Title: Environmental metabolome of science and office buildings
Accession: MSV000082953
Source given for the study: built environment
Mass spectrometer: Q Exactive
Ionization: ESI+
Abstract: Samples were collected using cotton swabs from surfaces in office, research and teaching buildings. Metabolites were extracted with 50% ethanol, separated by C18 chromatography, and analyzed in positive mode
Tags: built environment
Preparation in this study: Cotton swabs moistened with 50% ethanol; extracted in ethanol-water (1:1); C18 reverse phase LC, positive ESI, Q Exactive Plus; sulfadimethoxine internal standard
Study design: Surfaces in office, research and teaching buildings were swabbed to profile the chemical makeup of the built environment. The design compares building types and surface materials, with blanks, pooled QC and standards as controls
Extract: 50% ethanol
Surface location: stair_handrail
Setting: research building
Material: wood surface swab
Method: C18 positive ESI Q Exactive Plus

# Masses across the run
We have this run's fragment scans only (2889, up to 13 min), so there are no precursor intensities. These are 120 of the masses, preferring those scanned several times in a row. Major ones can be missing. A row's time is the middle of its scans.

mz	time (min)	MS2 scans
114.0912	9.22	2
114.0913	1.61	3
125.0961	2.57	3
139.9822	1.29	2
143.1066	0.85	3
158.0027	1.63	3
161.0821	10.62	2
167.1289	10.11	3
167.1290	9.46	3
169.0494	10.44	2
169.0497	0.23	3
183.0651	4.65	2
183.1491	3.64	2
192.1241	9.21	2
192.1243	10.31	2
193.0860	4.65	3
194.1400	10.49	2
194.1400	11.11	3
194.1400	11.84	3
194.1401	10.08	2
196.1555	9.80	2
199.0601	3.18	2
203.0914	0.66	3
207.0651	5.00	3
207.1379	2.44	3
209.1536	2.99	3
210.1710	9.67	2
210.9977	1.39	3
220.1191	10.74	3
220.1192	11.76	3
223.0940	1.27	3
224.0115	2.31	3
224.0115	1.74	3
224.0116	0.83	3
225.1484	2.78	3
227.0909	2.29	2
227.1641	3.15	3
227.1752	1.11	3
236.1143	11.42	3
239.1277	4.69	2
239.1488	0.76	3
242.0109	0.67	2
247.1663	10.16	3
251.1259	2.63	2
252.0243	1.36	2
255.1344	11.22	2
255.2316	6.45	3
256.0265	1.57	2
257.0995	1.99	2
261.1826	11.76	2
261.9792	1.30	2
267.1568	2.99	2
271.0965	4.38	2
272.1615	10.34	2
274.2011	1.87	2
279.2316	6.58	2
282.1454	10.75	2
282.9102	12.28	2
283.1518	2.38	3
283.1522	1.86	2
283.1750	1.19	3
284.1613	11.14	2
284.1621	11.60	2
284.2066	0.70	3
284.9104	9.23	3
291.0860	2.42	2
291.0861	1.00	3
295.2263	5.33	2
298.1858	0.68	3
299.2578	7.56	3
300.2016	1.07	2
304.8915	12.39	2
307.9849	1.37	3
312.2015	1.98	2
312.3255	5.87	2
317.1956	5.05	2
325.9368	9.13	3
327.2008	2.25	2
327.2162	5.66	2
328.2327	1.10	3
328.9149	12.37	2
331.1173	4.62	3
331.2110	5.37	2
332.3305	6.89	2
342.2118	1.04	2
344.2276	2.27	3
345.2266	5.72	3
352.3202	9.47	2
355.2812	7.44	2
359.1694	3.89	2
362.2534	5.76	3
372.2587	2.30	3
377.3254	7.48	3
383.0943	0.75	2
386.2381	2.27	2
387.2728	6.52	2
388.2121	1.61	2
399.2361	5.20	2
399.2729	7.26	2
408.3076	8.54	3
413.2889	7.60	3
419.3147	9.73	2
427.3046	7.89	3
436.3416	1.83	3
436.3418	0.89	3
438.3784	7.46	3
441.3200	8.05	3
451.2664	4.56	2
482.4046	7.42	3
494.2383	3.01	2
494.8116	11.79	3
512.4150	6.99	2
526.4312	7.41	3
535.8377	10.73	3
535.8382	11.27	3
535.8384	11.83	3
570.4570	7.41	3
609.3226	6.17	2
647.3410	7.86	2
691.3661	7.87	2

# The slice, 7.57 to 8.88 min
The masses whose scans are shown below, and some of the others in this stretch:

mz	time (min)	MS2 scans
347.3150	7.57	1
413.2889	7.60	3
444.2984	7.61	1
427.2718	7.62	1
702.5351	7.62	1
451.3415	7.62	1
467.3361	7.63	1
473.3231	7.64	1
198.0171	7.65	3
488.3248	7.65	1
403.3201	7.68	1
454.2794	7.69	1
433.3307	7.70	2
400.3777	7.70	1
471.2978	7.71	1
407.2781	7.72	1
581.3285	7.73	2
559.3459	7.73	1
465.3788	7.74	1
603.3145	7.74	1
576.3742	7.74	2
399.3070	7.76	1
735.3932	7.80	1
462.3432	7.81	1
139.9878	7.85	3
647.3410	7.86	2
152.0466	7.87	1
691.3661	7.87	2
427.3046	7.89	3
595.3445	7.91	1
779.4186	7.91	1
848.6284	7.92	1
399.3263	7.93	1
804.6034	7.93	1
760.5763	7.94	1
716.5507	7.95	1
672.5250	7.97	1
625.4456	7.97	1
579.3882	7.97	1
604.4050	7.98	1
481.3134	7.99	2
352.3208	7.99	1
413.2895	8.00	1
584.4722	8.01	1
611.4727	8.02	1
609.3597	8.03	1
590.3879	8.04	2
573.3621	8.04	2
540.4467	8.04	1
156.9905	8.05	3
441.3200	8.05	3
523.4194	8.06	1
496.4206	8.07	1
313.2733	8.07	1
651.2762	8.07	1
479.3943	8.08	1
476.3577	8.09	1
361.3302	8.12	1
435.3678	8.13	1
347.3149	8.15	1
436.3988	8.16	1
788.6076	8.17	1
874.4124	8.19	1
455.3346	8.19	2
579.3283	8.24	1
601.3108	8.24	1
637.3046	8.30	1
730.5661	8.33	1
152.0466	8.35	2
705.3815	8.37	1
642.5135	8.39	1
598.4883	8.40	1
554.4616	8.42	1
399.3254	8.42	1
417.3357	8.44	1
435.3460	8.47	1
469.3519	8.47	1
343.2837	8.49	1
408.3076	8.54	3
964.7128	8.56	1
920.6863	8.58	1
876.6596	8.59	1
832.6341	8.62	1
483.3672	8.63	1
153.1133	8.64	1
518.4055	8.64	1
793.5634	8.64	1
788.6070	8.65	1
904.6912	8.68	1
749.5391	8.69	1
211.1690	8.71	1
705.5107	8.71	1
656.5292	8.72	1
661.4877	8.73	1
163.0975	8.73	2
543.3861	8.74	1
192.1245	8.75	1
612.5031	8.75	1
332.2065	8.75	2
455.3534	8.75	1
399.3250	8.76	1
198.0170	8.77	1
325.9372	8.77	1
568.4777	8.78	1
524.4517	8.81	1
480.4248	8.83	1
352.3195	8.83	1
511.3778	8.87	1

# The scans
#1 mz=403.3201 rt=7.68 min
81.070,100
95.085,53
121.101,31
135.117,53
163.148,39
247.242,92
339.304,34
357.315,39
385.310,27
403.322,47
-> The ion is C26H43O3+. (p = 1.00).
Assigned peaks: 81.070 C6H9+ | 95.085 C7H11+ | 121.101 C9H13+ | 135.117 C10H15+ | 163.148 C12H19+ | 247.242 C18H31+ loss of C8H12O3 | 339.304 C25H39+ loss of CH2O2 + H2O | 357.315 C25H41O+ loss of CH2O2 | 385.310 C26H41O2+ loss of H2O | 403.322 C26H43O3+ precursor

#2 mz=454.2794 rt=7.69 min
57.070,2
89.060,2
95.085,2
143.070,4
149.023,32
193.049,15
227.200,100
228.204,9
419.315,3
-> C24H40NO7+; most likely C24H36O7 as [M+NH4]+. No structure assigned. (p = 0.99).
Assigned peaks: 143.070 C7H11O3+ | 149.023 C8H5O3+ | 193.049 C10H9O4+ | 227.200 C14H27O2+

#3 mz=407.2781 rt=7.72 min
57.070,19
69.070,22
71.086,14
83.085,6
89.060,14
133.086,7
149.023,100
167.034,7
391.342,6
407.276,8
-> C24H39O5+; most likely C24H38O5 as [M+H]+. No structure assigned. (p = 0.93). Class: Benzene and substituted derivatives.
Assigned peaks: 57.070 C4H9+ | 69.070 C5H9+ | 71.086 C5H11+ | 83.085 C6H11+ | 149.023 C8H5O3+ | 167.034 C8H7O4+ | 407.276 C24H39O5+ precursor

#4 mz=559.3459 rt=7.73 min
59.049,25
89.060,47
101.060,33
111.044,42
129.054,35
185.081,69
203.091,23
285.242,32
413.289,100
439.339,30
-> Best ion formula, uncertain: C29H51O10+.
Assigned peaks: 59.049 C3H7O+ | 89.060 C4H9O2+ | 101.060 C5H9O2+ | 111.044 C6H7O2+ | 129.054 C6H9O3+ | 185.081 C9H13O4+ | 203.091 C9H15O5+ | 285.242 C17H33O3+ | 413.289 C23H41O6+ loss of C6H10O4

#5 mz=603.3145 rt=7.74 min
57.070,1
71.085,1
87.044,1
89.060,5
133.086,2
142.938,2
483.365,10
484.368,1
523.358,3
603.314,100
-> Mass differences fit SO3 to 523.358. By mass alone: 133.086 C6H13O3+, 89.060 C4H9O2+, 87.044 C4H7O2+, 71.085 C5H11+, 57.070 C4H9+.

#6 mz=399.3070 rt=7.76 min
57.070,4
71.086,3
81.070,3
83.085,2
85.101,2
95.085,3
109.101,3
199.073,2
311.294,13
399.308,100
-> Best ion formula, uncertain: C21H44NaO5+. A better scan would help confirm this. (p = 0.68).
Assigned peaks: 57.070 C4H9+ | 71.086 C5H11+ | 81.070 C6H9+ | 83.085 C6H11+ | 85.101 C6H13+ | 95.085 C7H11+ | 109.101 C8H13+ | 311.294 C20H39O2+ | 399.308 C21H44NaO5+ precursor

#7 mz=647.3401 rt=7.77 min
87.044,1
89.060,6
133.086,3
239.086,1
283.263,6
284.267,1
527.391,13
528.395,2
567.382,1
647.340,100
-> By mass alone: 133.086 C6H13O3+, 89.060 C4H9O2+, 87.044 C4H7O2+.

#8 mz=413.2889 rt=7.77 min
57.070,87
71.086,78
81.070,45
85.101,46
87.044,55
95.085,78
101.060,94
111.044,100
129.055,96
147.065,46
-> Ranked ion formulas (unconfirmed): C23H41O6+ 0.86. If right, neutral C23H40O6, [M+H]+. If C23H41O6+: assigned ions: 147.065 C6H11O4+, 129.055 C6H9O3+, 111.044 C6H7O2+, 101.060 C5H9O2+, 95.085 C7H11+, 87.044 C4H7O2+, 85.101 C6H13+, 81.070 C6H9+, 71.086 C5H11+, 57.070 C4H9+.

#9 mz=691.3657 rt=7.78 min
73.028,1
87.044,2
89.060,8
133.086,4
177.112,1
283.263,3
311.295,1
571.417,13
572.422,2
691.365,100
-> By mass alone: 133.086 C6H13O3+, 89.060 C4H9O2+, 87.044 C4H7O2+, 73.028 C3H5O2+.

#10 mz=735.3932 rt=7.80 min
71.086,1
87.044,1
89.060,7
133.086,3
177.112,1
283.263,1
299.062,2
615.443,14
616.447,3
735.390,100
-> By mass alone: 133.086 C6H13O3+, 89.060 C4H9O2+, 87.044 C4H7O2+, 71.086 C5H11+.

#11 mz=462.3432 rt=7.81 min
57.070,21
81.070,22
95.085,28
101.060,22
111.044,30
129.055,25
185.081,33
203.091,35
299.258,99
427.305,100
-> Best ion formula, uncertain: C24H48NO7+.
Assigned peaks: 57.070 C4H9+ | 81.070 C6H9+ | 95.085 C7H11+ | 101.060 C5H9O2+ | 111.044 C6H7O2+ | 129.055 C6H9O3+ | 185.081 C9H13O4+ | 203.091 C9H15O5+ | 299.258 C18H35O3+ loss of C6H13NO4 | 427.305 C24H43O6+ loss of H2O + NH3

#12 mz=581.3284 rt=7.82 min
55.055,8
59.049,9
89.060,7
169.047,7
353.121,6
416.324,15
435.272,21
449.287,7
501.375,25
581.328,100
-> Best ion formula, uncertain: C29H50NaO10+. A better scan would help confirm this. (p = 0.84).
Assigned peaks: 55.055 C4H7+ | 59.049 C3H7O+ | 89.060 C4H9O2+ | 169.047 C6H10NaO4+ | 353.121 C15H22NaO8+ | 435.272 C23H40NaO6+ loss of C6H10O4 | 449.287 C24H42NaO6+ loss of C5H8O4 | 581.328 C29H50NaO10+ precursor

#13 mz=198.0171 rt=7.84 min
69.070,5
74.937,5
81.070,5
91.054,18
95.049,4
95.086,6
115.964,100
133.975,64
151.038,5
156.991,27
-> Not annotated.

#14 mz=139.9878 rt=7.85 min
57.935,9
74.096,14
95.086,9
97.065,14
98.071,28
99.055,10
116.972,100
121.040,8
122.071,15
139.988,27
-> Reads as inorganic or metal-containing ion. A better scan would help confirm this. (p = 0.78)

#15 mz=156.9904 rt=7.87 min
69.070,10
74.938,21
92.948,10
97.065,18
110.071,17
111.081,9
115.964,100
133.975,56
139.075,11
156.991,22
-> Unassigned.

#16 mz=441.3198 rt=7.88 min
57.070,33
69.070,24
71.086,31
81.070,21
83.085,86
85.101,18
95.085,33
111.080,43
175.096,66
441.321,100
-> Best ion formula, uncertain: C25H45O6+.
Assigned peaks: 57.070 C4H9+ | 69.070 C5H9+ | 71.086 C5H11+ | 81.070 C6H9+ | 83.085 C6H11+ | 85.101 C6H13+ | 95.085 C7H11+ | 111.080 C7H11O+ | 175.096 C8H15O4+ | 441.321 C25H45O6+ precursor

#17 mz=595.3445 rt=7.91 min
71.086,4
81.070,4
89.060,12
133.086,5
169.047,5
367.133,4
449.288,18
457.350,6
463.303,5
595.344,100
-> Best ion formula, uncertain: C30H52NaO10+.
Assigned peaks: 71.086 C5H11+ | 81.070 C6H9+ | 89.060 C4H9O2+ | 133.086 C6H13O3+ | 169.047 C6H10NaO4+ | 449.288 C24H42NaO6+ loss of C6H10O4 | 463.303 C25H44NaO6+ loss of C5H8O4 | 595.344 C30H52NaO10+ precursor

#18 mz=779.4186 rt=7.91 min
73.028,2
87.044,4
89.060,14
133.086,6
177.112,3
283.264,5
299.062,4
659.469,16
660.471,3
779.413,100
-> By mass alone: 133.086 C6H13O3+, 89.060 C4H9O2+, 87.044 C4H7O2+, 73.028 C3H5O2+.

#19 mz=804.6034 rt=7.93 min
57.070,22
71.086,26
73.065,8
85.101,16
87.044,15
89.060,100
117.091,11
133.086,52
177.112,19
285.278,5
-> [M+NH4]+ of C40H82O14; a weak lead is CCCCCCCCCCCCCCOCCOCCOCCOCCOCCOCCOCCOCCOCCOCCOCCOCCOCCO or something close to it. (p = 0.51). Class: Organooxygen compounds.
Assigned peaks: 57.070 C4H9+ | 71.086 C5H11+ | 73.065 C4H9O+ | 85.101 C6H13+ | 87.044 C4H7O2+ | 89.060 C4H9O2+ | 117.091 C6H13O2+ | 133.086 C6H13O3+ | 177.112 C8H17O4+ | 285.278 C18H37O2+

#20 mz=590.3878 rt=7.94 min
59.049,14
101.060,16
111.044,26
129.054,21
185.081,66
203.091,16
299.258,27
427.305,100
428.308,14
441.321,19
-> Best ion formula, uncertain: C30H56NO10+.
Assigned peaks: 59.049 C3H7O+ | 101.060 C5H9O2+ | 111.044 C6H7O2+ | 129.054 C6H9O3+ | 185.081 C9H13O4+ | 203.091 C9H15O5+ | 299.258 C18H35O3+ | 427.305 C24H43O6+ loss of C6H13NO4 | 441.321 C25H45O6+ loss of C5H11NO4

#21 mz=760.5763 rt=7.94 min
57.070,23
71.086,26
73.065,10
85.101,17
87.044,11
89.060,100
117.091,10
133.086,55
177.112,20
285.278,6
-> [M+NH4]+ of C38H78O13; a weak lead is CCCCCCCCCCCCCCOCCOCCOCCOCCOCCOCCOCCOCCOCCOCCOCCOCCO or something close to it. (p = 0.53). Class: Organooxygen compounds.
Assigned peaks: 57.070 C4H9+ | 71.086 C5H11+ | 73.065 C4H9O+ | 85.101 C6H13+ | 87.044 C4H7O2+ | 89.060 C4H9O2+ | 117.091 C6H13O2+ | 133.086 C6H13O3+ | 177.112 C8H17O4+ | 285.278 C18H37O2+

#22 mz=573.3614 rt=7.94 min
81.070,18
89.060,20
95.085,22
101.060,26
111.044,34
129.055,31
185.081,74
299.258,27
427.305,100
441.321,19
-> Best ion formula, uncertain: C30H53O10+. A better scan would help confirm this. (p = 0.67).
Assigned peaks: 81.070 C6H9+ | 89.060 C4H9O2+ | 95.085 C7H11+ | 101.060 C5H9O2+ | 111.044 C6H7O2+ | 129.055 C6H9O3+ | 185.081 C9H13O4+ | 299.258 C18H35O3+ | 427.305 C24H43O6+ loss of C6H10O4 | 441.321 C25H45O6+ loss of C5H8O4

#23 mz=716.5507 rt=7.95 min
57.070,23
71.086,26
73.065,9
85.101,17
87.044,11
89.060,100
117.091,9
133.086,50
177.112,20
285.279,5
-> [M+NH4]+ of C36H74O12; a weak lead is CCCCCCCCCCCCCCOCCOCCOCCOCCOCCOCCOCCOCCOCCOCCOCCO or something close to it. (p = 0.56). Class: Organooxygen compounds.
Assigned peaks: 57.070 C4H9+ | 71.086 C5H11+ | 73.065 C4H9O+ | 85.101 C6H13+ | 87.044 C4H7O2+ | 89.060 C4H9O2+ | 117.091 C6H13O2+ | 133.086 C6H13O3+ | 177.112 C8H17O4+ | 285.279 C18H37O2+

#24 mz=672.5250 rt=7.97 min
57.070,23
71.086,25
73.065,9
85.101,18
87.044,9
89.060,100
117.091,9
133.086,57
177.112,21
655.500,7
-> [M+NH4]+ of C34H70O11; a weak lead is CCCCCCCCCCCCCCOCCOCCOCCOCCOCCOCCOCCOCCOCCOCCO or something close to it. (p = 0.58). Class: Organooxygen compounds.
Assigned peaks: 57.070 C4H9+ | 71.086 C5H11+ | 73.065 C4H9O+ | 85.101 C6H13+ | 87.044 C4H7O2+ | 89.060 C4H9O2+ | 117.091 C6H13O2+ | 133.086 C6H13O3+ | 177.112 C8H17O4+ | 655.500 C34H71O11+ loss of NH3

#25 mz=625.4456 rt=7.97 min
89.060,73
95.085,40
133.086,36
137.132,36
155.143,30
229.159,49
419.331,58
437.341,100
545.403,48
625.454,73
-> By mass alone: 155.143 C10H19O+, 137.132 C10H17+, 133.086 C6H13O3+, 95.085 C7H11+, 89.060 C4H9O2+.

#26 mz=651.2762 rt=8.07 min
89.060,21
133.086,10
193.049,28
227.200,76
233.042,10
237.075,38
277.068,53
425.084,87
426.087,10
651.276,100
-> By mass alone: 133.086 C6H13O3+, 89.060 C4H9O2+. Ranked ion formulas (unconfirmed): C29H48O14P+ 0.17; C34H44NaO11+ 0.14.

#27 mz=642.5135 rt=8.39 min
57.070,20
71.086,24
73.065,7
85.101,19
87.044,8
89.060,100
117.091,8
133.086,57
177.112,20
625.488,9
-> [M+NH4]+ of C33H68O10; a weak lead is CCCCCCCCCCCCCCCOCCOCCOCCOCCOCCOCCOCCOCCOCCO or something close to it. (p = 0.50). Class: Organooxygen compounds.
Assigned peaks: 57.070 C4H9+ | 71.086 C5H11+ | 73.065 C4H9O+ | 85.101 C6H13+ | 87.044 C4H7O2+ | 89.060 C4H9O2+ | 117.091 C6H13O2+ | 133.086 C6H13O3+ | 177.112 C8H17O4+ | 625.488 C33H69O10+ loss of NH3

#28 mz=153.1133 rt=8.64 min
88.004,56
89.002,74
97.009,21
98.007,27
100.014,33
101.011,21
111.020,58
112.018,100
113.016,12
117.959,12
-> Best ion formula, uncertain: C7H13N4+. This ion alone may not settle the call. Some main peaks are unassigned, so the spectrum may be mixed.

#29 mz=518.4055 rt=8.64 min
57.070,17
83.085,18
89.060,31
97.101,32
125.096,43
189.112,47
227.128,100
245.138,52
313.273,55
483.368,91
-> Best ion formula, uncertain: C28H56NO7+.
Assigned peaks: 57.070 C4H9+ | 83.085 C6H11+ | 97.101 C7H13+ | 125.096 C8H13O+ | 189.112 C9H17O4+ | 227.128 C12H19O4+ | 245.138 C12H21O5+ | 313.273 C19H37O3+ | 483.368 C28H51O6+ loss of H2O + NH3

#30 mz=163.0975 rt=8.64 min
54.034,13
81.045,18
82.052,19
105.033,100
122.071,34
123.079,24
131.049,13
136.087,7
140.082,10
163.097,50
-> The ion is C8H11N4+.

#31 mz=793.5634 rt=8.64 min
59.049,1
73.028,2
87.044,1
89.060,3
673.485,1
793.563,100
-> C40H82NaO13+; most likely C40H82O13 as [M+Na]+. No structure assigned. (p = 0.87). Class: Organooxygen compounds. This ion alone may not settle the call.
Assigned peaks: 59.049 C3H7O+ | 73.028 C3H5O2+ | 87.044 C4H7O2+ | 89.060 C4H9O2+ | 673.485 C35H70NaO10+ loss of C5H12O3 | 793.563 C40H82NaO13+ precursor

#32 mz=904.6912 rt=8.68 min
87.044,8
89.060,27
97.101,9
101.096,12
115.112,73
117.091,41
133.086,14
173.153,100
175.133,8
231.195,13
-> Best ion formula, uncertain: C46H98NO15+. (p = 0.66).
Assigned peaks: 87.044 C4H7O2+ | 89.060 C4H9O2+ | 97.101 C7H13+ | 101.096 C6H13O+ | 115.112 C7H15O+ | 117.091 C6H13O2+ | 133.086 C6H13O3+ | 173.153 C10H21O2+ | 175.133 C9H19O3+ | 231.195 C13H27O3+
Possible structures for C46H94O15 [M+NH4]+ (probability): CCCCOCC(C)OCC(C)OCC(C)OCC(C)OCC(C)OCC(C)OCC(C)OCC(C)OCC(C)OCC(C)OCC(C)OCC(C)OCC(C)OCC(C)O, p=0.43 | CCCCOC(C)COC(C)COC(C)COC(C)COC(C)COC(C)COC(C)COC(C)COC(C)COC(C)COC(C)COC(C)COC(C)COC(C)CO, p=0.09 | not listed, p=0.48

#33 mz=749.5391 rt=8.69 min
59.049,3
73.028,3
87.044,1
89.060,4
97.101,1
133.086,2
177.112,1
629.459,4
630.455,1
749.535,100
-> Best ion formula, uncertain: C38H78NaO12+. This ion alone may not settle the call. (p = 0.53).
Assigned peaks: 59.049 C3H7O+ | 73.028 C3H5O2+ | 87.044 C4H7O2+ | 89.060 C4H9O2+ | 97.101 C7H13+ | 133.086 C6H13O3+ | 177.112 C8H17O4+ | 629.459 C33H66NaO9+ loss of C5H12O3 | 749.535 C38H78NaO12+ precursor

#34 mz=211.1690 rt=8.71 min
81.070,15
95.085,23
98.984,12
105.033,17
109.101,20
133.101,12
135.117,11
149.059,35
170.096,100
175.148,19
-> C13H23O2+; most likely C13H22O2 as [M+H]+. No structure assigned.

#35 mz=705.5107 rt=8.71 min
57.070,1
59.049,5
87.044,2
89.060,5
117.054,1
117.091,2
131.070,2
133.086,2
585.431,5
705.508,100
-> Best ion formula, uncertain: C36H74NaO11+. This ion alone may not settle the call. (p = 0.69).
Assigned peaks: 57.070 C4H9+ | 59.049 C3H7O+ | 87.044 C4H7O2+ | 89.060 C4H9O2+ | 117.054 C5H9O3+ | 117.091 C6H13O2+ | 131.070 C6H11O3+ | 133.086 C6H13O3+ | 585.431 C31H62NaO8+ loss of C5H12O3 | 705.508 C36H74NaO11+ precursor

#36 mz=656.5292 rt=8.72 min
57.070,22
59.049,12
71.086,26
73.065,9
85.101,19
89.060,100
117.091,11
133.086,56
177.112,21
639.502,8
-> [M+NH4]+ of C34H70O10; a weak lead is CCCCCCCCCCCCCCCCOCCOCCOCCOCCOCCOCCOCCOCCOCCO or something close to it. (p = 0.70). Class: Organooxygen compounds.
Assigned peaks: 57.070 C4H9+ | 59.049 C3H7O+ | 71.086 C5H11+ | 73.065 C4H9O+ | 85.101 C6H13+ | 117.091 C6H13O2+ | 639.502 C34H71O10+ loss of NH3

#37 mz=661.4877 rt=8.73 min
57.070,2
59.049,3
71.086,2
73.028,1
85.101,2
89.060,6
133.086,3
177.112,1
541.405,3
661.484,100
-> Best ion formula, uncertain: C34H70NaO10+. (p = 0.54).
Assigned peaks: 57.070 C4H9+ | 59.049 C3H7O+ | 71.086 C5H11+ | 73.028 C3H5O2+ | 85.101 C6H13+ | 541.405 C29H58NaO7+ loss of C5H12O3 | 661.484 C34H70NaO10+ precursor

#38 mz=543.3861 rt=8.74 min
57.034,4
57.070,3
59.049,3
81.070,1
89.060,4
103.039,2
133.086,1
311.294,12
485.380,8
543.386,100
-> C28H56NaO8+; most likely C28H56O8 as [M+Na]+. No structure assigned. (p = 0.95).
Assigned peaks: 57.034 C3H5O+ | 57.070 C4H9+ | 59.049 C3H7O+ | 81.070 C6H9+ | 103.039 C4H7O3+ | 311.294 C20H39O2+ | 485.380 C26H54NaO6+ loss of C2H2O2 | 543.386 C28H56NaO8+ precursor
Possible structures for C28H56O8 [M+Na]+ (probability): CCCCCCCCCCCCCCCCOCCOCCOCCOCCOCCOCC(=O)O, p=0.10 | not listed, p=0.90

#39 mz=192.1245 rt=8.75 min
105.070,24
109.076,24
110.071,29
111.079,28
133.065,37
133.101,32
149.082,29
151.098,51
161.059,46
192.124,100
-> Best ion formula, uncertain: C9H14N5+. (p = 0.76).
Assigned peaks: 109.076 C6H9N2+ loss of C3H5N3 | 110.071 C5H8N3+ loss of C4H6N2 | 149.082 C7H9N4+ loss of C2H5N | 151.098 C7H11N4+ loss of C2H3N | 192.124 C9H14N5+ precursor

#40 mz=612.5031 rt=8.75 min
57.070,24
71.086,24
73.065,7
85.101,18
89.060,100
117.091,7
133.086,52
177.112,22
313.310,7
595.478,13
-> [M+NH4]+ of C32H66O9; a weak lead is CCCCCCCCCCCCCCCCOCCOCCOCCOCCOCCOCCOCCOCCO or something close to it. (p = 0.53). Class: Organooxygen compounds.
Assigned peaks: 57.070 C4H9+ | 71.086 C5H11+ | 73.065 C4H9O+ | 85.101 C6H13+ | 117.091 C6H13O2+ | 313.310 C20H41O2+ | 595.478 C32H67O9+ loss of NH3

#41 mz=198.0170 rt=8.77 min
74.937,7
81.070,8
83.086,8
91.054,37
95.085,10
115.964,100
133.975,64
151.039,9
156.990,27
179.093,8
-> Unassigned.

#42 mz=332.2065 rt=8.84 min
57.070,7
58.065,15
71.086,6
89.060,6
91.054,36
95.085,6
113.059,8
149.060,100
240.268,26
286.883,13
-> Best ion formula, uncertain: C16H30NO6+. The call may need more than this one scan. (p = 0.76).
Assigned peaks: 57.070 C4H9+ | 58.065 C3H8N+ | 71.086 C5H11+ | 89.060 C4H9O2+ | 91.054 C7H7+ | 95.085 C7H11+ | 113.059 C6H9O2+ | 149.060 C9H9O2+

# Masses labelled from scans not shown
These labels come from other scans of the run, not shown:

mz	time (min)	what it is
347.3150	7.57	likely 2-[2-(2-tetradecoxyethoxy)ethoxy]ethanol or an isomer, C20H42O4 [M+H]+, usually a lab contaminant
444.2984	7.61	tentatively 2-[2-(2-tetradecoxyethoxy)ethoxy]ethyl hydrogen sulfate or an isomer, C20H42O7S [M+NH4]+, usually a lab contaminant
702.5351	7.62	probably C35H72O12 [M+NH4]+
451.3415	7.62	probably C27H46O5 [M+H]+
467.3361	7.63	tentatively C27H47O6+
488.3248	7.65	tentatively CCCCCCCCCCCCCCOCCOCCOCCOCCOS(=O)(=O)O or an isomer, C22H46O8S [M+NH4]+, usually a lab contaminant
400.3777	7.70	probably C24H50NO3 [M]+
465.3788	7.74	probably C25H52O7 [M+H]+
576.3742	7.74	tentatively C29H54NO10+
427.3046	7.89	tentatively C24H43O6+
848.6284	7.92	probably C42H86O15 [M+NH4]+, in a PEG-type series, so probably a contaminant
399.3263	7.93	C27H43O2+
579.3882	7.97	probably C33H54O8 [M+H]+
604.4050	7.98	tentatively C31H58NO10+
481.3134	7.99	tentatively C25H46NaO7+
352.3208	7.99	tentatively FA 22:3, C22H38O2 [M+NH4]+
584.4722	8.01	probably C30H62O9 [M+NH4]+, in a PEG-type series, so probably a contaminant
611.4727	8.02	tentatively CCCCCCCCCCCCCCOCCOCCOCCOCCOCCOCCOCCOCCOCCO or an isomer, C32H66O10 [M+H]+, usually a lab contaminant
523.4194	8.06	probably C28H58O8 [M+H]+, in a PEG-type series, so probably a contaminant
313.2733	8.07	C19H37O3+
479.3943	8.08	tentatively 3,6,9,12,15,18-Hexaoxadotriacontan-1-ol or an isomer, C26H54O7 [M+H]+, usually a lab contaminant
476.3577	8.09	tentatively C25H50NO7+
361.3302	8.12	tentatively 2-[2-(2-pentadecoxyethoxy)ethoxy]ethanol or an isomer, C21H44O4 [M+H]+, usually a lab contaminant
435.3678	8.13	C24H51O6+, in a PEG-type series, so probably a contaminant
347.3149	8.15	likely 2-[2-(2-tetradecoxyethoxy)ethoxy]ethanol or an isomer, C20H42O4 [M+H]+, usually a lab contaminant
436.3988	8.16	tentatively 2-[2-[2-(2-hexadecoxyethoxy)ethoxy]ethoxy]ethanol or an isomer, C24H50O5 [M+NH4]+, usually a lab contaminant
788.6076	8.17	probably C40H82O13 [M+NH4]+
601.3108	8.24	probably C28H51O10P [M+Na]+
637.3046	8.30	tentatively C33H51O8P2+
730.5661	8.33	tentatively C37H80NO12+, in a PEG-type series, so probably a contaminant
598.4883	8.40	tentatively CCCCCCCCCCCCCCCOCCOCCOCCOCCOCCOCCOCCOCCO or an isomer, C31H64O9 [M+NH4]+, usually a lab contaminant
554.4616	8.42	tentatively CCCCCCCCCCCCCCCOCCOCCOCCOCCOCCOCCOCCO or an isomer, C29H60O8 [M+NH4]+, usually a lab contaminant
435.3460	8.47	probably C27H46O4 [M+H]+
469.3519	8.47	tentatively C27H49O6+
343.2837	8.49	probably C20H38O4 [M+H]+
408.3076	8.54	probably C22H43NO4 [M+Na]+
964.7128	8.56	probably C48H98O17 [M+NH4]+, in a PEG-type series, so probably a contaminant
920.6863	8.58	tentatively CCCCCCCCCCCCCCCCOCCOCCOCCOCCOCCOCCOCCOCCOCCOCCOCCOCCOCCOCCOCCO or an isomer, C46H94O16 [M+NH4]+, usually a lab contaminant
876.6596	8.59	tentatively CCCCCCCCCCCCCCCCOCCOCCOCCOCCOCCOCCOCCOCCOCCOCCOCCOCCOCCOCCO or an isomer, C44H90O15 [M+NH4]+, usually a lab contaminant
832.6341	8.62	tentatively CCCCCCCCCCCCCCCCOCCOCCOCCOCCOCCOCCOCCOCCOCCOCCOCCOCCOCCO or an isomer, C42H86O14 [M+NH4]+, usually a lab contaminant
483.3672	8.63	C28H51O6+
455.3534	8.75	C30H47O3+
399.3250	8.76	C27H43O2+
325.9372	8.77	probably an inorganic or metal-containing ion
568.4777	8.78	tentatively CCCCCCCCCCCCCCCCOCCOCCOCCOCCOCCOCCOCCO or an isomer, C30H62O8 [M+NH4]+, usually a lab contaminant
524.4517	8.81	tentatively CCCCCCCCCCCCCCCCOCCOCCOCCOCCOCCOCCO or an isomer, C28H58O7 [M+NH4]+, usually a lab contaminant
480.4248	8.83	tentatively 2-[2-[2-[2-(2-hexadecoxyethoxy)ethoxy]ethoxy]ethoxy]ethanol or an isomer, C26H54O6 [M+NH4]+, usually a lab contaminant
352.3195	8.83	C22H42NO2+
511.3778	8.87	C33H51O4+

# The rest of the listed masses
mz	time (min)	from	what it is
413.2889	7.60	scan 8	unknown
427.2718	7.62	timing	probably [M+H]+ of the molecule that gives 444.2984 (C20H42O7S), usually a lab contaminant
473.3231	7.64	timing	probably [M+Na]+ of the molecule that gives 451.3415 (C27H46O5)
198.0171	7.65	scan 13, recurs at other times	unknown (perhaps background, or a peak's tail)
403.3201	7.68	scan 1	C26H43O3+
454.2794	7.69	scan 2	probably C24H36O7 [M+NH4]+
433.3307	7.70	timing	probably [M+H-H2O]+ of the molecule that gives 451.3415 (C27H46O5)
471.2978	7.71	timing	probably [M+H]+ of the molecule that gives 488.3248 (tentatively CCCCCCCCCCCCCCOCCOCCOCCOCCOS(=O)(=O)O or an isomer), usually a lab contaminant
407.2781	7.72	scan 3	probably C24H38O5 [M+H]+
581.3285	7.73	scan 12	tentatively C29H50NaO10+
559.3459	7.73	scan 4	tentatively C29H51O10+
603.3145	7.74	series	probably a PEG-type polymer or detergent, one of a series with steps of C2H4O
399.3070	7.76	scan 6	tentatively C21H44NaO5+
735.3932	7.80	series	probably a PEG-type polymer or detergent, one of a series with steps of C2H4O
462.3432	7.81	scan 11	tentatively C24H48NO7+
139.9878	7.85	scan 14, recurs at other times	probably an inorganic or metal-containing ion (perhaps background, or a peak's tail)
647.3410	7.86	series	probably a PEG-type polymer or detergent, one of a series with steps of C2H4O
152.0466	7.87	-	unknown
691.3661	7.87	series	probably a PEG-type polymer or detergent, one of a series with steps of C2H4O
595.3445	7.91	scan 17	tentatively C30H52NaO10+
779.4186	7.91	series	probably a PEG-type polymer or detergent, one of a series with steps of C2H4O
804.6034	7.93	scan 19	tentatively CCCCCCCCCCCCCCOCCOCCOCCOCCOCCOCCOCCOCCOCCOCCOCCOCCOCCO or an isomer, C40H82O14 [M+NH4]+, usually a lab contaminant
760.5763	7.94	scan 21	tentatively CCCCCCCCCCCCCCOCCOCCOCCOCCOCCOCCOCCOCCOCCOCCOCCOCCO or an isomer, C38H78O13 [M+NH4]+, usually a lab contaminant
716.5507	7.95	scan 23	tentatively CCCCCCCCCCCCCCOCCOCCOCCOCCOCCOCCOCCOCCOCCOCCOCCO or an isomer, C36H74O12 [M+NH4]+, usually a lab contaminant
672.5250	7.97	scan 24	tentatively CCCCCCCCCCCCCCOCCOCCOCCOCCOCCOCCOCCOCCOCCOCCO or an isomer, C34H70O11 [M+NH4]+, usually a lab contaminant
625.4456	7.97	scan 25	unknown
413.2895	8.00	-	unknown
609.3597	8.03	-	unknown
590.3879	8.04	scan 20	tentatively C30H56NO10+
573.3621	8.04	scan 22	tentatively C30H53O10+
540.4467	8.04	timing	probably [M+NH4]+ of the molecule that gives 523.4194 (C28H58O8), in a PEG-type series, so probably a contaminant
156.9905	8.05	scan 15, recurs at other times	unknown (perhaps background, or a peak's tail)
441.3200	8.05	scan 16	tentatively C25H45O6+
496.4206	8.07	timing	probably [M+NH4]+ of the molecule that gives 479.3943 (tentatively 3,6,9,12,15,18-Hexaoxadotriacontan-1-ol or an isomer), usually a lab contaminant
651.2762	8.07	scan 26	unknown
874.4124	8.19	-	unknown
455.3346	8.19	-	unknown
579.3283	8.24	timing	probably [M+H]+ of the molecule that gives 601.3108 (C28H51O10P)
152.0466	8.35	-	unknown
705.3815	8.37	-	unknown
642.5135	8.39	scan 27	tentatively CCCCCCCCCCCCCCCOCCOCCOCCOCCOCCOCCOCCOCCOCCO or an isomer, C33H68O10 [M+NH4]+, usually a lab contaminant
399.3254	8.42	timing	probably [M+H-2H2O]+ of the molecule that gives 435.3460 (C27H46O4)
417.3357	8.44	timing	probably [M+H-H2O]+ of the molecule that gives 435.3460 (C27H46O4)
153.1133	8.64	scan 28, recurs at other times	tentatively C7H13N4+ (the spectrum may be mixed) (perhaps background, or a peak's tail)
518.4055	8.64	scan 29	tentatively C28H56NO7+
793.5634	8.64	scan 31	probably C40H82O13 [M+Na]+
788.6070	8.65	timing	probably [M+NH4]+ of the molecule that gives 793.5634 (C40H82O13)
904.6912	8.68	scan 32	tentatively C46H98NO15+
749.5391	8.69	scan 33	tentatively C38H78NaO12+
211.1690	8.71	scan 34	probably C13H22O2 [M+H]+
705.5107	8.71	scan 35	tentatively C36H74NaO11+
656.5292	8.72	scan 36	tentatively CCCCCCCCCCCCCCCCOCCOCCOCCOCCOCCOCCOCCOCCOCCO or an isomer, C34H70O10 [M+NH4]+, usually a lab contaminant
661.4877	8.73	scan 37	tentatively C34H70NaO10+
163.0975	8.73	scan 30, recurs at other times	probably C8H11N4+ (perhaps background, or a peak's tail)
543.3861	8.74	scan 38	probably C28H56O8 [M+Na]+
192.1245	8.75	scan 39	tentatively C9H14N5+
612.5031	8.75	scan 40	tentatively CCCCCCCCCCCCCCCCOCCOCCOCCOCCOCCOCCOCCOCCO or an isomer, C32H66O9 [M+NH4]+, usually a lab contaminant
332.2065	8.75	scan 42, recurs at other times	tentatively C16H30NO6+ (perhaps background, or a peak's tail)
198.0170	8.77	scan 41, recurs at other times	unknown (perhaps background, or a peak's tail)

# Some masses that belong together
- At 7.61 min, 2 masses probably come from one molecule, tentatively 2-[2-(2-tetradecoxyethoxy)ethoxy]ethyl hydrogen sulfate or an isomer (C20H42O7S), usually a lab contaminant: 444.2984 [M+NH4]+ and 427.2718 [M+H]+.
- At 7.62 min, 3 masses probably come from one molecule, C27H46O5: 451.3415 [M+H]+, 473.3231 [M+Na]+ and 433.3307 [M+H-H2O]+.
- At 7.65 min, 2 masses probably come from one molecule, tentatively CCCCCCCCCCCCCCOCCOCCOCCOCCOS(=O)(=O)O or an isomer (C22H46O8S), usually a lab contaminant: 488.3248 [M+NH4]+ and 471.2978 [M+H]+.
- At 8.06 min, 2 masses probably come from one molecule, C28H58O8, in a PEG-type series, so probably a contaminant: 523.4194 [M+H]+ and 540.4467 [M+NH4]+.
- At 8.08 min, 2 masses probably come from one molecule, tentatively 3,6,9,12,15,18-Hexaoxadotriacontan-1-ol or an isomer (C26H54O7), usually a lab contaminant: 479.3943 [M+H]+ and 496.4206 [M+NH4]+.
- At 8.24 min, 2 masses probably come from one molecule, C28H51O10P: 601.3108 [M+Na]+ and 579.3283 [M+H]+.
- At 8.47 min, 3 masses probably come from one molecule, C27H46O4: 435.3460 [M+H]+, 417.3357 [M+H-H2O]+ and 399.3254 [M+H-2H2O]+.
- At 8.64 min, 2 masses probably come from one molecule, C40H82O13: 793.5634 [M+Na]+ and 788.6070 [M+NH4]+.